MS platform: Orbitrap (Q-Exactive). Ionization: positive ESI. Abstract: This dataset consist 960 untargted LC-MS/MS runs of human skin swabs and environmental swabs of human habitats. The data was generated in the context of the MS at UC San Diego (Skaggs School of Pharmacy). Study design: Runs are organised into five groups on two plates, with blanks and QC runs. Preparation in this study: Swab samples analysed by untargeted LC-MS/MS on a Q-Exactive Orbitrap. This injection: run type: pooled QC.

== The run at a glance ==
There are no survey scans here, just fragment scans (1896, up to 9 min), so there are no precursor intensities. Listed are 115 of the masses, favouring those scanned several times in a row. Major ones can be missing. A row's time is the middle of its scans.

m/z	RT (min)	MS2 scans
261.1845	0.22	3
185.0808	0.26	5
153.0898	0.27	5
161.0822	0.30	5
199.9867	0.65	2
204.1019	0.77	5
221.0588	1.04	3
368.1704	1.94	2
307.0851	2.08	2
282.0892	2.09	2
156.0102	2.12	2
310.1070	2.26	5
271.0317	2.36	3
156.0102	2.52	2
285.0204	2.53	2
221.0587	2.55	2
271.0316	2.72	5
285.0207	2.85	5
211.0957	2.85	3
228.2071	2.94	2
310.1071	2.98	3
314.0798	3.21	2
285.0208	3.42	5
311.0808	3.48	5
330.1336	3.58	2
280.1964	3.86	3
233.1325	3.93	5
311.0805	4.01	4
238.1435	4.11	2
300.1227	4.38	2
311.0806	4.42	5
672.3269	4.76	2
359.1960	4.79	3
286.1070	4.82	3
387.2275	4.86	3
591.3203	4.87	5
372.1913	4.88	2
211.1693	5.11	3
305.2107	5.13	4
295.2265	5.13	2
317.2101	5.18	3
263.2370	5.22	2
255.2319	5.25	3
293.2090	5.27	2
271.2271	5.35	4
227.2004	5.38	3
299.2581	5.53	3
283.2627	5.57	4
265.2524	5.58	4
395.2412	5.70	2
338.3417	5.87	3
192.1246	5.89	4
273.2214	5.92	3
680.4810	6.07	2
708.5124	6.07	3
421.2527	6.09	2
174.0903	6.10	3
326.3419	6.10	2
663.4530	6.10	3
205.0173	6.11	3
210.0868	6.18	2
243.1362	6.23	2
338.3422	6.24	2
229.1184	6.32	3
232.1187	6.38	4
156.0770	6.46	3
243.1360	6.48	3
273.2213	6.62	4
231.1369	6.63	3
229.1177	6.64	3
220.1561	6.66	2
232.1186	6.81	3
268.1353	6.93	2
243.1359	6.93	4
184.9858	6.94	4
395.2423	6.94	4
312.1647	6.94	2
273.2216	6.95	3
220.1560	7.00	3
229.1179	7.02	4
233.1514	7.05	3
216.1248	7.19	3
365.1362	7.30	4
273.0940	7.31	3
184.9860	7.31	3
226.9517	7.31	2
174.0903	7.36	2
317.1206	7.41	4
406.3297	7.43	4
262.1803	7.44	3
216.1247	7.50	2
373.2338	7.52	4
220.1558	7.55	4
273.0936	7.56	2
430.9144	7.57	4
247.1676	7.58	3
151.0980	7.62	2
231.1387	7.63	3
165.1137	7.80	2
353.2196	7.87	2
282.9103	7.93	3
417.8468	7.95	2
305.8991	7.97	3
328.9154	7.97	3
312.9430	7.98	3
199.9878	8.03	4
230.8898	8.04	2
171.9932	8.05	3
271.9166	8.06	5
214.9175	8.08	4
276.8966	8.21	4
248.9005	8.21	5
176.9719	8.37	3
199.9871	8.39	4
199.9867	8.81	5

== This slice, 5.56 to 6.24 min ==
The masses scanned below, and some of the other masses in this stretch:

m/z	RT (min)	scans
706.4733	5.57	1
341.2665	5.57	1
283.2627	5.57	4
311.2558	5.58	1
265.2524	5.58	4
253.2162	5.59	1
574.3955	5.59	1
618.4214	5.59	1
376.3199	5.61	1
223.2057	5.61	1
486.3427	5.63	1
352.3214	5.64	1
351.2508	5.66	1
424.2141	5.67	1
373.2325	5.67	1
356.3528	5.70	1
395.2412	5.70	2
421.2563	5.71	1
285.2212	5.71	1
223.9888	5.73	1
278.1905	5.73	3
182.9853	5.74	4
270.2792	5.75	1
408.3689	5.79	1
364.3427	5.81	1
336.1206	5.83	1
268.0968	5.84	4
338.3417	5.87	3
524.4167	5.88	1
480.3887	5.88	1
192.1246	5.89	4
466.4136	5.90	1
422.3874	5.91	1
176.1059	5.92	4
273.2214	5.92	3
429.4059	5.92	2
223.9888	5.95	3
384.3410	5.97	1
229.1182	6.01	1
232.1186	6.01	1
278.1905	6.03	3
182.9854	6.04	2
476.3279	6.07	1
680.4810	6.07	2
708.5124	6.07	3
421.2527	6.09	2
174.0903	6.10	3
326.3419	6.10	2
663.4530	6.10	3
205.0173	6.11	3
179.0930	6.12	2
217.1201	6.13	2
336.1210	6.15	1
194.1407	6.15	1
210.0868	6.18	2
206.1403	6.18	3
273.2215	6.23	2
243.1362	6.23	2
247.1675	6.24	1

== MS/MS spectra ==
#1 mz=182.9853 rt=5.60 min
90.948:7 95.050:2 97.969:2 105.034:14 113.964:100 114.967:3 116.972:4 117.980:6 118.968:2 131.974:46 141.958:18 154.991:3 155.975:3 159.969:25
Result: Likely inorganic or metal-containing ion.

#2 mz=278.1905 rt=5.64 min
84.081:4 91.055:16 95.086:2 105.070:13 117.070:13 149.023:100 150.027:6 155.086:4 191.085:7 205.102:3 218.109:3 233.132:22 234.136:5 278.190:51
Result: Composition C20H24N+; not identified further.

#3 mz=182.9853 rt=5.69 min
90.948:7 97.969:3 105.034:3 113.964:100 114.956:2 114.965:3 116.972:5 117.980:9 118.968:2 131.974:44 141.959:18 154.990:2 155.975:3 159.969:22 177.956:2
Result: Likely inorganic or metal-containing ion.

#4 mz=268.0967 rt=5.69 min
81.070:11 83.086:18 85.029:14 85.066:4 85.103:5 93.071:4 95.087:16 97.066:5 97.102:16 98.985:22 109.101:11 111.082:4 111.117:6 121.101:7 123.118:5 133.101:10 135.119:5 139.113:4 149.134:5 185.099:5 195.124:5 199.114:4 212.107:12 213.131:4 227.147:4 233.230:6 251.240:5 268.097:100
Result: Tentative composition C16H14NO3+. This spectrum alone may not be enough to confirm it.

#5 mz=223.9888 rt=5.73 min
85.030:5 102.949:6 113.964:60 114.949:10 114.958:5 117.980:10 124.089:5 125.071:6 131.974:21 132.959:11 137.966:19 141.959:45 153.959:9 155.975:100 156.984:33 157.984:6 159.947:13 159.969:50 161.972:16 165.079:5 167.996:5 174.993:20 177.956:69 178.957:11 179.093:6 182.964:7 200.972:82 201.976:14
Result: Likely inorganic or metal-containing ion.

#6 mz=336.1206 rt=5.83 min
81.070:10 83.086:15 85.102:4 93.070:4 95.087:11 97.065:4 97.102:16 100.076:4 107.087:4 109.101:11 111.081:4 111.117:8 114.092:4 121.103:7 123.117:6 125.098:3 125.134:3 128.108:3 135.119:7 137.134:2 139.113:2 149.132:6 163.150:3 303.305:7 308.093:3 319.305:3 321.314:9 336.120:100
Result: Likely Coumarin 314, CCOC(=O)c1cc2cc3c4c(c2oc1=O)CCCN4CCC3 (C18H19NO4, [M+Na]+). This ion alone may not settle the call.
Peaks: m/z 81.070 C6H9+ | m/z 83.086 C6H11+ | m/z 85.102 C6H13+ | m/z 93.070 C7H9+ | m/z 97.065 C6H9O+ | m/z 97.102 C7H13+ | m/z 100.076 C5H10NO+ | m/z 109.101 C8H13+ | m/z 111.081 C7H11O+ | m/z 111.117 C8H15+ | m/z 114.092 C6H12NO+ | m/z 123.117 C9H15+ | m/z 336.120 C18H19NNaO4+ (precursor)

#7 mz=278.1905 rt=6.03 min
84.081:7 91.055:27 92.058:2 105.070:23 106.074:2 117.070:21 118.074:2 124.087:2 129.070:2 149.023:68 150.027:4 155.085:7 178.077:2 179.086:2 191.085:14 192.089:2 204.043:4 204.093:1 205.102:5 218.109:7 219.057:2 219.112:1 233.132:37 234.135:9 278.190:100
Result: Composition C20H24N+; not identified further.
Peaks: m/z 84.081 C5H10N+ | m/z 91.055 C7H7+ | m/z 105.070 C8H9+ | m/z 117.070 C9H9+ | m/z 155.085 C12H11+ | m/z 191.085 C15H11+ | m/z 205.102 C16H13+ | m/z 233.132 C18H17+ | m/z 278.190 C20H24N+ (precursor)

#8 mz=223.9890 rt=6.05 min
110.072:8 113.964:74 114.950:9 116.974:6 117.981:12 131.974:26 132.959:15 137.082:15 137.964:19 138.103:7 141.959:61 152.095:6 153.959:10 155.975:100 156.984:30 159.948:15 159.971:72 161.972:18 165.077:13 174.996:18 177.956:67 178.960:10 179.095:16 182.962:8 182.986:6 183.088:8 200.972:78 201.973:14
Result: Likely inorganic or metal-containing ion.

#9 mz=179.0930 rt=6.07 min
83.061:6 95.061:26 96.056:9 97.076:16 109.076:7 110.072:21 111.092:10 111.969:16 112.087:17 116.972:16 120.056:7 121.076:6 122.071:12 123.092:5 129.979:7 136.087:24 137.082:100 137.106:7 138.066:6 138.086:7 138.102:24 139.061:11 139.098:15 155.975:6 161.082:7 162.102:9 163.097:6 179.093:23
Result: C8H11N4O+; most likely C8H10N4O as [M+H]+. No structure assigned.
Peaks: m/z 83.061 C4H7N2+ | m/z 95.061 C5H7N2+ | m/z 96.056 C4H6N3+ | m/z 97.076 C5H9N2+ | m/z 109.076 C6H9N2+ | m/z 110.072 C5H8N3+ | m/z 111.092 C6H11N2+ | m/z 112.087 C5H10N3+ | m/z 120.056 C6H6N3+ | m/z 121.076 C7H9N2+ | m/z 122.071 C6H8N3+ | m/z 123.092 C7H11N2+ | m/z 136.087 C7H10N3+ | m/z 137.082 C6H9N4+ | m/z 138.066 C6H8N3O+ | m/z 139.061 C5H7N4O+ | m/z 161.082 C8H9N4+ | m/z 179.093 C8H11N4O+ (precursor)

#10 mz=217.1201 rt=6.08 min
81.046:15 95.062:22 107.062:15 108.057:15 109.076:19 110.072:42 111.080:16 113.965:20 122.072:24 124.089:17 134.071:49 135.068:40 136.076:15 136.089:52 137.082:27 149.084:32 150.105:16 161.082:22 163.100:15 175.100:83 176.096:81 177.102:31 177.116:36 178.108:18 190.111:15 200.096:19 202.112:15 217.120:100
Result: Tentative composition C10H13N6+. A better scan would help confirm this. Much of the strong signal is not assigned to this ion.

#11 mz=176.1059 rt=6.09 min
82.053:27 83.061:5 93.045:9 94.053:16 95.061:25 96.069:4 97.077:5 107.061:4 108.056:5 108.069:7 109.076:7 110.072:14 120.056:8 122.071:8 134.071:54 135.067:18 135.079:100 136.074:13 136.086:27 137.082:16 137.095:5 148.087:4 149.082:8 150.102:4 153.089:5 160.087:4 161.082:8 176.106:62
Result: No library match. No formula scored well. By mass alone: 149.082 C7H9N4+, 137.082 C6H9N4+, 135.067 C6H7N4+, 134.071 C7H8N3+, 122.071 C6H8N3+, 120.056 C6H6N3+, 110.072 C5H8N3+, 109.076 C6H9N2+.

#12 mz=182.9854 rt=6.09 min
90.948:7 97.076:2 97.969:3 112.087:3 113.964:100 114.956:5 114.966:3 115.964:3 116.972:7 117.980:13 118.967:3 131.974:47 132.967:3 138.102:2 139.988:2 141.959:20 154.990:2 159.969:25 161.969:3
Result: Likely inorganic or metal-containing ion.

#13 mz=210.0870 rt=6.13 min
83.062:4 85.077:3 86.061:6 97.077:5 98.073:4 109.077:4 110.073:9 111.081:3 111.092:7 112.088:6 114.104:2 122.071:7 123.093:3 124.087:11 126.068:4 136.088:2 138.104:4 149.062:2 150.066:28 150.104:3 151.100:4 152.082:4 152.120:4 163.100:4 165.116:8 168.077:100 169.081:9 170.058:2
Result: Tentative composition C9H12N3O3+.
Peaks: m/z 86.061 C4H8NO+ | m/z 111.092 C6H11N2+ | m/z 122.071 C6H8N3+ | m/z 124.087 C6H10N3+ | m/z 150.066 C7H8N3O+ | m/z 152.082 C7H10N3O+ | m/z 168.077 C7H10N3O2+

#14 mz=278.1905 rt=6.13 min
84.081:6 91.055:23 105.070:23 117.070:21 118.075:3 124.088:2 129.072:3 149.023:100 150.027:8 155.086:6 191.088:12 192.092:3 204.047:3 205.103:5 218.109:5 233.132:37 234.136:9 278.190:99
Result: Composition C20H24N+; not identified further.

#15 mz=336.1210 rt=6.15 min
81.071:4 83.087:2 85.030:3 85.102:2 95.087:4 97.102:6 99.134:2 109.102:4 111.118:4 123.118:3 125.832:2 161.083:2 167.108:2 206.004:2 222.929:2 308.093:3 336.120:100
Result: Composition C18H19NNaO4+; not identified further. This ion alone may not settle the call.

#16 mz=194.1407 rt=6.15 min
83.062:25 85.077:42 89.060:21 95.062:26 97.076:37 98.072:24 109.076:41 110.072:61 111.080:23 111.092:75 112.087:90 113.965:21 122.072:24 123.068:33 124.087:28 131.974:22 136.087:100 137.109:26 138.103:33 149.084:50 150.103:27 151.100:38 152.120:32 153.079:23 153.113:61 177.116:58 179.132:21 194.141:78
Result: Composition C9H16N5+; not identified further.

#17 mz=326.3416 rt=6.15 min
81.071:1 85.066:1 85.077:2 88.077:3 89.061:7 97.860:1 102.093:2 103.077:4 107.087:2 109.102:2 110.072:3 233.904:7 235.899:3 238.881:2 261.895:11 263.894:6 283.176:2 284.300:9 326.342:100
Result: Composition C21H44NO+; not identified further. A better scan would help confirm this.

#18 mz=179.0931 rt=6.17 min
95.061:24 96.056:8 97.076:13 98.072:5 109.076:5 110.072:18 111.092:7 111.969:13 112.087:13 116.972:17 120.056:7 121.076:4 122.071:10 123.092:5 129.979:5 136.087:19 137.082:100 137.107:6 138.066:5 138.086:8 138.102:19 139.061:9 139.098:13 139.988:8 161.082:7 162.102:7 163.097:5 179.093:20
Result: C8H11N4O+; most likely C8H10N4O as [M+H]+. No structure assigned.
Peaks: m/z 95.061 C5H7N2+ | m/z 96.056 C4H6N3+ | m/z 97.076 C5H9N2+ | m/z 98.072 C4H8N3+ | m/z 109.076 C6H9N2+ | m/z 110.072 C5H8N3+ | m/z 111.092 C6H11N2+ | m/z 112.087 C5H10N3+ | m/z 120.056 C6H6N3+ | m/z 121.076 C7H9N2+ | m/z 122.071 C6H8N3+ | m/z 123.092 C7H11N2+ | m/z 136.087 C7H10N3+ | m/z 137.082 C6H9N4+ | m/z 138.066 C6H8N3O+ | m/z 139.061 C5H7N4O+ | m/z 161.082 C8H9N4+ | m/z 179.093 C8H11N4O+ (precursor)

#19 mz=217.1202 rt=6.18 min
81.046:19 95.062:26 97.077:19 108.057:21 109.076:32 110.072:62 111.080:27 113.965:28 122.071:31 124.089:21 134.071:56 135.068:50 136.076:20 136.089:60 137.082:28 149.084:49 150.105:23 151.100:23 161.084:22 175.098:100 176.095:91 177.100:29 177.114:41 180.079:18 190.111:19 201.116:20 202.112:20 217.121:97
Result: Tentative composition C10H13N6+. A better scan would help confirm this.

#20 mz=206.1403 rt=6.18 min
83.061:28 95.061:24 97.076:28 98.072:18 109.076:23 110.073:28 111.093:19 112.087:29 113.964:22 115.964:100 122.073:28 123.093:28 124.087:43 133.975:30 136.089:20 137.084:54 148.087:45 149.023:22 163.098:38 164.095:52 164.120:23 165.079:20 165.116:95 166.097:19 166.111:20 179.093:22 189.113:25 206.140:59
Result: Tentative composition C10H16N5+. This spectrum alone may not be enough to confirm it. Much of the strong signal is not assigned to this ion.

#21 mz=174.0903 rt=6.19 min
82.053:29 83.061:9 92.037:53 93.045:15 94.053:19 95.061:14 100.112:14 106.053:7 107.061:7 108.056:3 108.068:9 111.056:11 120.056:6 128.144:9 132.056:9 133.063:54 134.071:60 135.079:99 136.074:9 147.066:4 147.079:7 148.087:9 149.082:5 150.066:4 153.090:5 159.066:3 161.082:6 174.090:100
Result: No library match. No formula scored well. By mass alone: 134.071 C7H8N3+, 132.056 C7H6N3+, 120.056 C6H6N3+, 107.061 C6H7N2+, 100.112 C6H14N+.

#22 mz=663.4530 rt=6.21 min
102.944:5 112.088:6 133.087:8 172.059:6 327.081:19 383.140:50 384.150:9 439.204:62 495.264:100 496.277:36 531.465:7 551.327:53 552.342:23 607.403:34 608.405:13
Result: Composition C42H64O4P+; not identified further. A better scan would help confirm this.

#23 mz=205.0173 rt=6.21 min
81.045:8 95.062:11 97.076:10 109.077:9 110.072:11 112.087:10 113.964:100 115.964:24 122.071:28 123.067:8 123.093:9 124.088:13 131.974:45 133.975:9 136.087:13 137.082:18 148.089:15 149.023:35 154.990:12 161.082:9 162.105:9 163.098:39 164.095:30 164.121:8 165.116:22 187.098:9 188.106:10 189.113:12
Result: Reads as iron adduct ion (FeC7H9N4+). A better scan would help confirm this.

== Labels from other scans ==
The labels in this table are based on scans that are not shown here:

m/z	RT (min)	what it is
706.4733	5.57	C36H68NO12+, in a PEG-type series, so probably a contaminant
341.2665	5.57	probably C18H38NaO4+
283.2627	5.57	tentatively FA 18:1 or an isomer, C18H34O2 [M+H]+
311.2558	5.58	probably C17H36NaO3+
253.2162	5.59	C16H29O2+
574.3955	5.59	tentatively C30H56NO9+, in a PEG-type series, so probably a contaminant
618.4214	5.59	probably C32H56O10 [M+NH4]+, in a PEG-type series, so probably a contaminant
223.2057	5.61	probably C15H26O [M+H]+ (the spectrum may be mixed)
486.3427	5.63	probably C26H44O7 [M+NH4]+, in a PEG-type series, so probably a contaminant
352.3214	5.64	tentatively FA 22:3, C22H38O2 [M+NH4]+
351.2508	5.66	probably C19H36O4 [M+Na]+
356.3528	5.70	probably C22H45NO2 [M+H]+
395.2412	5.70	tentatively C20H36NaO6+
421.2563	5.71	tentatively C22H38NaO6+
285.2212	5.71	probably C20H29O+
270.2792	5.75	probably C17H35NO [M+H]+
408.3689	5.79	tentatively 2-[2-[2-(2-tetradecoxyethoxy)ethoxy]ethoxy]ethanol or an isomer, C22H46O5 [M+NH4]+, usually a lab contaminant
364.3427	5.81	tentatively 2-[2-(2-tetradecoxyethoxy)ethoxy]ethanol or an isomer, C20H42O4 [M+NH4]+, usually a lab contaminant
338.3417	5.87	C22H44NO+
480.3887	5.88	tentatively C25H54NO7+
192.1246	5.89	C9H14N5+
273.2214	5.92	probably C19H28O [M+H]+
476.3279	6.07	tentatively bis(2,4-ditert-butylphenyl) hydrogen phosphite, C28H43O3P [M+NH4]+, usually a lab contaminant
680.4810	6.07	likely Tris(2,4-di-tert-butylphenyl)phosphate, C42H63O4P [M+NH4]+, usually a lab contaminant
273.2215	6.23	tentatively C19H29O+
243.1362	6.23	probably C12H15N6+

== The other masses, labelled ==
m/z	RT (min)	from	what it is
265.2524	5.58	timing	probably [M+H-H2O]+ of the molecule that gives 283.2627 (tentatively FA 18:1 or an isomer)
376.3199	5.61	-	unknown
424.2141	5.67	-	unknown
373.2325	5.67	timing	probably [M+2Na-H]+ of the molecule that gives 351.2508 (C19H36O4)
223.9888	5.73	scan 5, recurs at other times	probably an inorganic or metal-containing ion (perhaps background, or a peak's tail)
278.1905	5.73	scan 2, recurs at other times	probably C20H24N+ (perhaps background, or a peak's tail)
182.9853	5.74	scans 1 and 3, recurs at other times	probably an inorganic or metal-containing ion (perhaps background, or a peak's tail)
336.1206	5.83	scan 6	likely Coumarin 314, C18H19NO4 [M+Na]+, usually a lab contaminant
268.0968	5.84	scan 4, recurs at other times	tentatively C16H14NO3+ (perhaps background, or a peak's tail)
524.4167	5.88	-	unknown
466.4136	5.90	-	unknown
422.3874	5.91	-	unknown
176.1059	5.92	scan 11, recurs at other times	unknown (perhaps background, or a peak's tail)
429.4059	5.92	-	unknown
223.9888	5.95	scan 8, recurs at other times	probably an inorganic or metal-containing ion (perhaps background, or a peak's tail)
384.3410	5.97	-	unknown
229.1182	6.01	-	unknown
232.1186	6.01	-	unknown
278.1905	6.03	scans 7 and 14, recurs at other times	C20H24N+ (perhaps background, or a peak's tail)
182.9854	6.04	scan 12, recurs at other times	probably an inorganic or metal-containing ion (perhaps background, or a peak's tail)
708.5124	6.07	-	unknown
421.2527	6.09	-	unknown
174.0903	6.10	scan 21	unknown
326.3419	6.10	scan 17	probably C21H44NO+
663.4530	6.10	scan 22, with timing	probably [M+H]+ of the molecule that gives 680.4810 (likely Tris(2,4-di-tert-butylphenyl)phosphate), usually a lab contaminant
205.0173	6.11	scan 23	probably an iron adduct ion
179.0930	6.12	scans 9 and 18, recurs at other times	probably C8H10N4O [M+H]+ (perhaps background, or a peak's tail)
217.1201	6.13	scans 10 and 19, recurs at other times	tentatively C10H13N6+ (the spectrum may be mixed) (perhaps background, or a peak's tail)
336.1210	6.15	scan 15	probably C18H19NNaO4+
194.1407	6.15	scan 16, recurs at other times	probably C9H16N5+ (perhaps background, or a peak's tail)
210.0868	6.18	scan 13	tentatively C9H12N3O3+
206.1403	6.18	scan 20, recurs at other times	tentatively C10H16N5+ (the spectrum may be mixed) (perhaps background, or a peak's tail)
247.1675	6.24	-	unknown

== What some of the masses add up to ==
- At 5.57 min, 2 masses probably come from one molecule, tentatively FA 18:1 or an isomer (C18H34O2): 283.2627 [M+H]+ and 265.2524 [M+H-H2O]+.
- At 5.66 min, 2 masses probably come from one molecule, C19H36O4: 351.2508 [M+Na]+ and 373.2325 [M+2Na-H]+.
- At 6.07 min, 2 masses probably come from one molecule, likely Tris(2,4-di-tert-butylphenyl)phosphate (C42H63O4P), usually a lab contaminant: 680.4810 [M+NH4]+ and 663.4530 [M+H]+.